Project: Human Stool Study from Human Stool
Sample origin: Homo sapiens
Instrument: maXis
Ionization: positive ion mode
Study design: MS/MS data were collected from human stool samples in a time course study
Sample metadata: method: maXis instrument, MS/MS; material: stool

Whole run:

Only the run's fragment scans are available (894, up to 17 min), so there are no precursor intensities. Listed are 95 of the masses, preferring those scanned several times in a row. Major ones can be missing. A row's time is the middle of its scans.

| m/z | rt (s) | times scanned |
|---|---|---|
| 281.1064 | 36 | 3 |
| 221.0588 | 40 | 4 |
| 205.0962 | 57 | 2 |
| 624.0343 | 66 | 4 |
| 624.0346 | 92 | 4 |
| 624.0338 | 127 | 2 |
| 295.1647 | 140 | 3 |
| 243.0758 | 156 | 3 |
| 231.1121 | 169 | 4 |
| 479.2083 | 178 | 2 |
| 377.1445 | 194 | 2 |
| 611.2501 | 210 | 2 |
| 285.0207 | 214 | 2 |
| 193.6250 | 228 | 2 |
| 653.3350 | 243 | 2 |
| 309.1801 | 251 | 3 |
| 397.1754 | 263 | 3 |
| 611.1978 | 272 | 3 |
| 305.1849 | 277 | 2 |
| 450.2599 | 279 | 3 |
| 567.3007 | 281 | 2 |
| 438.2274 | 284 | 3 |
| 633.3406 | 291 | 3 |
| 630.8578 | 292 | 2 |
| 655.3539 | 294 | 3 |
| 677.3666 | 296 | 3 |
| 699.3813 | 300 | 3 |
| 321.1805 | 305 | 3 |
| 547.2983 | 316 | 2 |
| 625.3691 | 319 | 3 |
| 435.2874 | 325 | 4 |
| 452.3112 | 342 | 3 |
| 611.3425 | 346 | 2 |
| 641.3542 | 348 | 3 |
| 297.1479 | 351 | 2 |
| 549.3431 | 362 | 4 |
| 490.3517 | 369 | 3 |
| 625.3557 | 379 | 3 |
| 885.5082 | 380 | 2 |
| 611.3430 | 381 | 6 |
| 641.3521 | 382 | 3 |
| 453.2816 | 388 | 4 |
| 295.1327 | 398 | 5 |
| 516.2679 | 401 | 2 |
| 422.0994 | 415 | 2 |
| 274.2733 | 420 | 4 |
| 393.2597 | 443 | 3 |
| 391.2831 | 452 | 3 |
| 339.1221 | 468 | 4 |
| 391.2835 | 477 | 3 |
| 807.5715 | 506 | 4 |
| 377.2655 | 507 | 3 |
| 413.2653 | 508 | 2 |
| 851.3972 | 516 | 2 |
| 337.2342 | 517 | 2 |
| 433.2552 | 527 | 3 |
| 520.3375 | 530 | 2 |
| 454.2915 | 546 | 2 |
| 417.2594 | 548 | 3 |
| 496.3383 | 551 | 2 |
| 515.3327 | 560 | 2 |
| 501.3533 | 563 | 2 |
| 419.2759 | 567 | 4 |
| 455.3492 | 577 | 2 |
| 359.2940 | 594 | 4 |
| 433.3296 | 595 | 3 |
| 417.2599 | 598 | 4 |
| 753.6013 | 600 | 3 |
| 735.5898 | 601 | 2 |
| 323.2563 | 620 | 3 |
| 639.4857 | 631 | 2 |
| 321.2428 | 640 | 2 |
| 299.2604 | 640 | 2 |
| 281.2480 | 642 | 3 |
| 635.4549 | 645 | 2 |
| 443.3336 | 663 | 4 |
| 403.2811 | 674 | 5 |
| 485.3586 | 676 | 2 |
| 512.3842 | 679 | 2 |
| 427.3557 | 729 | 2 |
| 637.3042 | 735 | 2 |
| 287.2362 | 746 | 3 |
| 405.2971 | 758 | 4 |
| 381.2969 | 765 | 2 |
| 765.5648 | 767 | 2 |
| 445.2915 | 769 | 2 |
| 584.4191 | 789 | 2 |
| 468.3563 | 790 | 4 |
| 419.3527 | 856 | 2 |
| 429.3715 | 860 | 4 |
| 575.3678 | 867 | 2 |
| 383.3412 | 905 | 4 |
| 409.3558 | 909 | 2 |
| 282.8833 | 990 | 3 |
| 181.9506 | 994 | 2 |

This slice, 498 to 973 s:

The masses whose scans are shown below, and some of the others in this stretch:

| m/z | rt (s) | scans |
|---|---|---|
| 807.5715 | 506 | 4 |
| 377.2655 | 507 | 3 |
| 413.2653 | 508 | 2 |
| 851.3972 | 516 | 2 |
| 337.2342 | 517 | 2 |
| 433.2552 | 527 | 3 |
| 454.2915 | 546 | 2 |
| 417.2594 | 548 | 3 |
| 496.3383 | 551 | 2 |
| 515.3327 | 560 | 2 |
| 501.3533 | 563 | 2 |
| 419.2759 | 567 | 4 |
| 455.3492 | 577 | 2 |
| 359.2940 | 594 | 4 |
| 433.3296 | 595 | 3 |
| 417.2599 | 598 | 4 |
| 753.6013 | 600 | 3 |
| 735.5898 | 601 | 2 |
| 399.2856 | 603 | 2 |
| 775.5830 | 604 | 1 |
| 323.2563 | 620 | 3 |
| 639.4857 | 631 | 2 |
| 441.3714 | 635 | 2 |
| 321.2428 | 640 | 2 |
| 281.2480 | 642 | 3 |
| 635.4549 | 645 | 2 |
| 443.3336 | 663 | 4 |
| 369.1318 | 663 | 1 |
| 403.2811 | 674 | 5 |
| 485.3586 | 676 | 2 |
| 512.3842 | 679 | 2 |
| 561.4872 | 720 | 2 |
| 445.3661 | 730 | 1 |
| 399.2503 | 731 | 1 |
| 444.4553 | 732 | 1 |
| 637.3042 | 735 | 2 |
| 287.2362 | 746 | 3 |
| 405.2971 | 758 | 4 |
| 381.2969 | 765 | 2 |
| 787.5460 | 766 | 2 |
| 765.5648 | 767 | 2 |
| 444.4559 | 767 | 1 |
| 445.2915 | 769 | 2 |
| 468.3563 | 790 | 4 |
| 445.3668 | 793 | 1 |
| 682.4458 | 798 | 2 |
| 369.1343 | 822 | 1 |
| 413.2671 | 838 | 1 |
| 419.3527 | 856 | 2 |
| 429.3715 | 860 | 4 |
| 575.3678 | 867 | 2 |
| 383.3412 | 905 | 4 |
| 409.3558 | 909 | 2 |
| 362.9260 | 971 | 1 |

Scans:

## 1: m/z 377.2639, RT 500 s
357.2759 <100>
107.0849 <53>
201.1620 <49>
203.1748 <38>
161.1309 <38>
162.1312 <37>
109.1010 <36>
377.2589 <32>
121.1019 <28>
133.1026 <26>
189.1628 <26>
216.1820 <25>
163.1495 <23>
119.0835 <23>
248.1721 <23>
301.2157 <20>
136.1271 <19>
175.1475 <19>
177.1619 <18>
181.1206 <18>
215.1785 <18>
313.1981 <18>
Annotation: Low-mass fragments fit 109.1010 C8H13+. No confident formula. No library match.

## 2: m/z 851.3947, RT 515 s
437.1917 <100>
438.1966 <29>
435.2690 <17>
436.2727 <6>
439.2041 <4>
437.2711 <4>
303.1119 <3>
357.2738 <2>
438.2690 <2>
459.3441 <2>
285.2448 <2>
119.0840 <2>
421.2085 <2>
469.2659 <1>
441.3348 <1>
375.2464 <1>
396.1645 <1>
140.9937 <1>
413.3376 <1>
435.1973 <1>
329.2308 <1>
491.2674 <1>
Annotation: Best ion formula, uncertain: C48H60NaO12+.

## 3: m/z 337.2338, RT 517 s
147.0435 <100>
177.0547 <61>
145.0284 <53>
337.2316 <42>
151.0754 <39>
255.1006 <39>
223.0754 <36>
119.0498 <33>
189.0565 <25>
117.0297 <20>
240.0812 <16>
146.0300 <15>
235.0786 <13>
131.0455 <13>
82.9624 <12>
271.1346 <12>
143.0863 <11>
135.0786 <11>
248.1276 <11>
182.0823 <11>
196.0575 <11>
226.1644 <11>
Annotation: No confident formula. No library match.

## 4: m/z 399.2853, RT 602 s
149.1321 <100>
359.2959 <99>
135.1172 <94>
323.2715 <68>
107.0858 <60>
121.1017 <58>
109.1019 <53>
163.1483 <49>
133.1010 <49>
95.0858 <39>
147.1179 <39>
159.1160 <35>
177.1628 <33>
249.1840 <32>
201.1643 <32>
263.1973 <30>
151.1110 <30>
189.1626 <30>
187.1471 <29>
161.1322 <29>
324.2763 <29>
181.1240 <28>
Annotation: Lithocholic acid, C24H40O3, [M+Na]+, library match (level 2). SMILES CC(CCC(=O)O)C1CCC2C3CCC4CC(O)CCC4(C)C3CCC12C. Class: Lipids and lipid-like molecules > Steroids and steroid derivatives.
Peaks:
- 95.0858 C7H11+
- 107.0858 C8H11+
- 109.1019 C8H13+
- 121.1017 C9H13+
- 133.1010 C10H13+
- 135.1172 C10H15+
- 149.1321 C11H17+
- 151.1110 C10H15O+
- 159.1160 C12H15+
- 161.1322 C12H17+
- 163.1483 C12H19+
- 177.1628 C13H21+
- 187.1471 C14H19+
- 201.1643 C15H21+
- 249.1840 C16H25O2+
- 263.1973 C15H28NaO2+

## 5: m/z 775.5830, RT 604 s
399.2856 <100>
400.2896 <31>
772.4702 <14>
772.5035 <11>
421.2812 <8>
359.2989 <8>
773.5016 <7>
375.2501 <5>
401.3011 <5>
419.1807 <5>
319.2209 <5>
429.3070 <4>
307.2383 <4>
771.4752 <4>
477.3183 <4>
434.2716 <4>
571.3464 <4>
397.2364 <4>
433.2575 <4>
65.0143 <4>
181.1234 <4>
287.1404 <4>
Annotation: Elutes with scan 4, and together they fit one molecule, C24H40O3, as [M+Na]+ there and [2M+Na]+ here. The ion is then C48H80NaO6+.
Peaks:
- 375.2501 C21H36NaO4+
- 399.2856 C24H40NaO3+
- 477.3183 C26H46NaO6+

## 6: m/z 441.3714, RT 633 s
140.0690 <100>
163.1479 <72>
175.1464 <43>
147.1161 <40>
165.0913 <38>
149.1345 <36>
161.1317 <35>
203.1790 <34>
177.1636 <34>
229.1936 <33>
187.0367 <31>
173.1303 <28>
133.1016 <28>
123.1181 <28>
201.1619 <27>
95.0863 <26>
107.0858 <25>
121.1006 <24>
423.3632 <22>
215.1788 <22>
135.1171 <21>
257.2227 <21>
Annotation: Composition C30H49O2+; not identified further.

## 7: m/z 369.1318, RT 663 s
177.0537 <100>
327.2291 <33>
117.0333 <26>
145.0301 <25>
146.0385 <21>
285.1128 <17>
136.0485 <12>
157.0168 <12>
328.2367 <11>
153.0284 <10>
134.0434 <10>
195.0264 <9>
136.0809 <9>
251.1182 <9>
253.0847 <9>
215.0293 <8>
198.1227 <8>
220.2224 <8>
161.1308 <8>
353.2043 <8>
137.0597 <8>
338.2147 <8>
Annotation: C21H21O6+; most likely C21H20O6 as [M+H]+. No structure assigned.
Ranked candidates for C21H20O6 [M+H]+:
- 18% curcumin, COc1cc(C=CC(=O)CC(=O)C=Cc2ccc(O)c(OC)c2)ccc1O
- 4% COc1ccc(C=CC(=O)CC(=O)C=Cc2cccc(O)c2OC)cc1O
- 3% 1,7-bis(3-hydroxy-4-methoxyphenyl)hepta-1,6-diene-3,5-dione, COc1ccc(C=CC(=O)CC(=O)C=Cc2ccc(OC)c(O)c2)cc1O
- 75% not listed
Peaks:
- 117.0333 C8H5O+
- 137.0597 C8H9O2+
- 177.0537 C10H9O3+
- 285.1128 C17H17O4+

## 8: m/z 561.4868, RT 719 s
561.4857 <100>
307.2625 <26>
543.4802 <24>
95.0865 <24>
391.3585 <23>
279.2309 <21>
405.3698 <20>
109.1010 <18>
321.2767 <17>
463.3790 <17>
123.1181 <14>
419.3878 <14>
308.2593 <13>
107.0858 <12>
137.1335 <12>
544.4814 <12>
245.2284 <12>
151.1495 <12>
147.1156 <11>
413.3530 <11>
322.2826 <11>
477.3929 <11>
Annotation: Best ion formula, uncertain: C36H65O4+.

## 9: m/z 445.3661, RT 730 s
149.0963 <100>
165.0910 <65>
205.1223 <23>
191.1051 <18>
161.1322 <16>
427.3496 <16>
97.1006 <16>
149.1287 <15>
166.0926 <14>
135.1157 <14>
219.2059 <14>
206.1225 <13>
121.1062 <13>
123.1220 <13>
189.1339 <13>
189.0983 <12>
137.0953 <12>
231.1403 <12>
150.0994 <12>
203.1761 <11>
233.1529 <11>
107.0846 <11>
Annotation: Composition C29H49O3+; not identified further. Class: Prenol lipids.
Peaks:
- 97.1006 C7H13+
- 107.0846 C8H11+
- 137.0953 C9H13O+
- 149.0963 C10H13O+
- 161.1322 C12H17+
- 165.0910 C10H13O2+
- 205.1223 C13H17O2+
- 233.1529 C15H21O2+

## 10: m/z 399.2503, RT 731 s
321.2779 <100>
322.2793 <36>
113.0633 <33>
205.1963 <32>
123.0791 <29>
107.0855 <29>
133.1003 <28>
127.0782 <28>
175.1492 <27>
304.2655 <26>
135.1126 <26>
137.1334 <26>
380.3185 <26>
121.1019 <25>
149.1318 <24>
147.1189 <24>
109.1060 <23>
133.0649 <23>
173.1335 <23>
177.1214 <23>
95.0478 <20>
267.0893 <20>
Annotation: Low-mass fragments fit 135.1126 C5H15N2O2+, 107.0855 C8H11+. No confident formula. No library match.

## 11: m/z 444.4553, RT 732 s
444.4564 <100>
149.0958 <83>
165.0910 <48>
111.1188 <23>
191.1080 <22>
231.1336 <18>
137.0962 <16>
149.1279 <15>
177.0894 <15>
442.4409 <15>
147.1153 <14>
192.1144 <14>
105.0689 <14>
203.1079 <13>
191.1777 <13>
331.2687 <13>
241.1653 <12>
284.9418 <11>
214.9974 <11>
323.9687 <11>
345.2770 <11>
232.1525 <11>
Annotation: Low-mass fragments fit 165.0910 C10H13O2+, 149.1279 C6H17N2O2+, 149.0958 C10H13O+, 137.0962 C9H13O+. No confident formula. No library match.

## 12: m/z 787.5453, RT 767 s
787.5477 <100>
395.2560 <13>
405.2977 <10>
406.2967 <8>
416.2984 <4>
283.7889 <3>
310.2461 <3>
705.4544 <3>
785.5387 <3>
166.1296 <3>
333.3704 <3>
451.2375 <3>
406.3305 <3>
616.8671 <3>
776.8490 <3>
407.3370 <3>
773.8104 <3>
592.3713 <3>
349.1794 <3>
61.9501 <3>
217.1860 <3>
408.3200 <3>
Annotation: Best ion formula, uncertain: C48H76NaO7+. Another ion of the same compound would help confirm this.

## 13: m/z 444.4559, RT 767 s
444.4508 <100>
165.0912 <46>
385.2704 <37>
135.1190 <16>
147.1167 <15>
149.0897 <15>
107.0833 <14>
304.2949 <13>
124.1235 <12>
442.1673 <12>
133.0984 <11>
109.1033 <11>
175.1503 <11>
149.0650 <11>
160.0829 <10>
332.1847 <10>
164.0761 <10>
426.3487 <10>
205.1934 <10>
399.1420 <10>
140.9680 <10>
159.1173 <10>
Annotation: Low-mass fragments fit 165.0912 C10H13O2+, 147.1167 C11H15+. No confident formula. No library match.

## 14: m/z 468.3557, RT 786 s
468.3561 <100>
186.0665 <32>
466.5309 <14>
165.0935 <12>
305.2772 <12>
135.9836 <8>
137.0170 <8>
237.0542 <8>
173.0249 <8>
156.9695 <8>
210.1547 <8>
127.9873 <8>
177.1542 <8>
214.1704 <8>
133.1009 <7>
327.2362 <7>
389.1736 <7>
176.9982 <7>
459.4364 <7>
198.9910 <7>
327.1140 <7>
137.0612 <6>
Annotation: Low-mass fragments fit 133.1009 C10H13+. No confident formula. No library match.

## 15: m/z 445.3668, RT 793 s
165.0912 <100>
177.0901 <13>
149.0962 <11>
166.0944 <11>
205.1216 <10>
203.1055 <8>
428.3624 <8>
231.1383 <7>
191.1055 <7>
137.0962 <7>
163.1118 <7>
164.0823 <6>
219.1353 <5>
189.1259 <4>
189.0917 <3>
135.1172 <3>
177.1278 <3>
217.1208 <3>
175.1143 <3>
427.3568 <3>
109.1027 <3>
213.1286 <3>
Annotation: Composition C29H49O3+; not identified further. Class: Prenol lipids.
Ranked candidates for C29H48O3 [M+H]+:
- 7% Cc1c(C)c2c(c(C)c1O)CC(=O)C(C)(CCCC(C)CCCC(C)CCCC(C)C)O2
- 5% Cc1c(C)c2c(c(C)c1O)CCC(C)(CCCC(C)CCCC(C)CCCC(C)C=O)O2 (in silico)
- 88% not listed
Peaks:
- 137.0962 C9H13O+
- 149.0962 C10H13O+
- 163.1118 C11H15O+
- 165.0912 C10H13O2+
- 177.0901 C11H13O2+
- 205.1216 C13H17O2+
- 231.1383 C15H19O2+

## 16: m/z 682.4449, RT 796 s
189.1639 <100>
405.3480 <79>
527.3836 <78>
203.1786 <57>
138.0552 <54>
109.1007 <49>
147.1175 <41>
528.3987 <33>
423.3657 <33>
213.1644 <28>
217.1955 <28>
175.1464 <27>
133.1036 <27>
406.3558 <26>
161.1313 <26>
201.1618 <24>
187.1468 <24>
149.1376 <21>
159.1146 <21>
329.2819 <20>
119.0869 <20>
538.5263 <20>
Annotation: Low-mass fragments fit 138.0552 C7H8NO2+, 109.1007 C8H13+. No confident formula. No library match.

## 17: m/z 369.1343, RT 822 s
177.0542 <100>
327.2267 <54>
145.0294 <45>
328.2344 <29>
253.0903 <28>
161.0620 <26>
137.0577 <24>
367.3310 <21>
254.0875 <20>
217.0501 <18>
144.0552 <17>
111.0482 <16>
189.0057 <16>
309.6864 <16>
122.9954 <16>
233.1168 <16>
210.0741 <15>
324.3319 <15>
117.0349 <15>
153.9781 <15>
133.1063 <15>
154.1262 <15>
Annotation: Low-mass fragments fit 144.0552 C8H6N3+. No confident formula. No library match.

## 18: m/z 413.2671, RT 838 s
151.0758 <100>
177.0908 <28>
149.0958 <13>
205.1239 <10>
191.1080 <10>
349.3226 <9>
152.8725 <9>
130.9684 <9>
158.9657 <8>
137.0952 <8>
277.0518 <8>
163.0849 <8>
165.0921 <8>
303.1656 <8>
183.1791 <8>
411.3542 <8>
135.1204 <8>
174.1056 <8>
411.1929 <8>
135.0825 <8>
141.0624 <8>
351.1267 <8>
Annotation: C26H37O4+; most likely C26H36O4 as [M+H]+. No structure assigned.
Peaks:
- 137.0952 C9H13O+
- 149.0958 C10H13O+
- 151.0758 C9H11O2+
- 177.0908 C11H13O2+

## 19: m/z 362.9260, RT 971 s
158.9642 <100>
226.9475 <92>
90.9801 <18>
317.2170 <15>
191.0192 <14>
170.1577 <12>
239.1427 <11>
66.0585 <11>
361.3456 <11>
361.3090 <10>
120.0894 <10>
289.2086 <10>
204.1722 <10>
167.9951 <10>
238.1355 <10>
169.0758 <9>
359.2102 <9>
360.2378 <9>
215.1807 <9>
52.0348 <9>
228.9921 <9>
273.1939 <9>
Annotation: Best ion formula, uncertain: C11H6Cl3N4O2S+.
Peaks:
- 167.9951 C6H3ClN3O+

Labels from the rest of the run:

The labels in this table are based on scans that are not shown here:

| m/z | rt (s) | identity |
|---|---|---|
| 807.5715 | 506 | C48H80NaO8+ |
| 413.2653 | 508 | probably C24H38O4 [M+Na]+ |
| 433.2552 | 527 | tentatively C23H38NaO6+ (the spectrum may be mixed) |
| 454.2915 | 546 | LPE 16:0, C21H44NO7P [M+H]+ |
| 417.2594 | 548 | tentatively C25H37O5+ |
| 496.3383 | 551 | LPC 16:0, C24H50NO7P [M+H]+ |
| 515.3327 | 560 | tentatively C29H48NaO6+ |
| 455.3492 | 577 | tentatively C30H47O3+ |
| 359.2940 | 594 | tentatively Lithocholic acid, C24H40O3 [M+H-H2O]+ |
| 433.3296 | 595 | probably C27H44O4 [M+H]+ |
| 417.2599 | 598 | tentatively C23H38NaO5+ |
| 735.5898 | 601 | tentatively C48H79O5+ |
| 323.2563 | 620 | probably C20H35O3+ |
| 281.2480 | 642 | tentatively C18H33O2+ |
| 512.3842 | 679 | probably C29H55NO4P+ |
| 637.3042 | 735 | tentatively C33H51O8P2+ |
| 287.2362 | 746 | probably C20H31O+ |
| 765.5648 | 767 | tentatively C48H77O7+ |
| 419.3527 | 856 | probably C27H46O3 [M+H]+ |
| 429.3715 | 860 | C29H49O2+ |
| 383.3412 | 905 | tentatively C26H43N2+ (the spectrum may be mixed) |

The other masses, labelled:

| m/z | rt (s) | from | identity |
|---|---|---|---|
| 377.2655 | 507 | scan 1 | unassigned |
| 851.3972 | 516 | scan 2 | tentatively C48H60NaO12+ |
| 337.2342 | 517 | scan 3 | unassigned |
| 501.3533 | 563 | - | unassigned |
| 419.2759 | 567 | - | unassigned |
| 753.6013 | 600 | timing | probably [2M+H]+ of the molecule that gives 399.2856 (putatively Lithocholic acid) |
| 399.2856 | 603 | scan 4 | putatively Lithocholic acid, C24H40O3 [M+Na]+ |
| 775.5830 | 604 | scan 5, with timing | probably [2M+Na]+ of the molecule that gives 399.2856 (putatively Lithocholic acid) |
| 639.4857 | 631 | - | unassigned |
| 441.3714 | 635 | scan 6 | probably C30H49O2+ |
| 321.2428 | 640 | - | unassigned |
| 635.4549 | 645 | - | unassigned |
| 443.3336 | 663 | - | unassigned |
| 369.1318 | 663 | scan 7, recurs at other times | probably C21H20O6 [M+H]+ (perhaps background, or a peak's tail) |
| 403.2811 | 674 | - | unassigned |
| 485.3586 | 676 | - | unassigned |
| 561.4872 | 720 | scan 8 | tentatively C36H65O4+ |
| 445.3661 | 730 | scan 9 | C29H49O3+ |
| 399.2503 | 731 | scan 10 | unassigned |
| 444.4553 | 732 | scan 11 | unassigned |
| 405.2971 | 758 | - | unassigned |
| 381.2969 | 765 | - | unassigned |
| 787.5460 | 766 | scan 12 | tentatively C48H76NaO7+ |
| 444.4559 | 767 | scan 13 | unassigned |
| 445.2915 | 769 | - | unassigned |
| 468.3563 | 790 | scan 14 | unassigned |
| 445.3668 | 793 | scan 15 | C29H49O3+ |
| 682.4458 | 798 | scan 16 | unassigned |
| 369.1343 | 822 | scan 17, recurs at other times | unassigned (perhaps background, or a peak's tail) |
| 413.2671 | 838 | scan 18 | probably C26H36O4 [M+H]+ |
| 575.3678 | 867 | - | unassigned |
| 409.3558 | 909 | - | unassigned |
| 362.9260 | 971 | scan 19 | tentatively C11H6Cl3N4O2S+ |

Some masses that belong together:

- At 603 s, 3 masses probably come from one molecule, putatively Lithocholic acid (C24H40O3): 399.2856 [M+Na]+, 753.6013 [2M+H]+ and 775.5830 [2M+Na]+.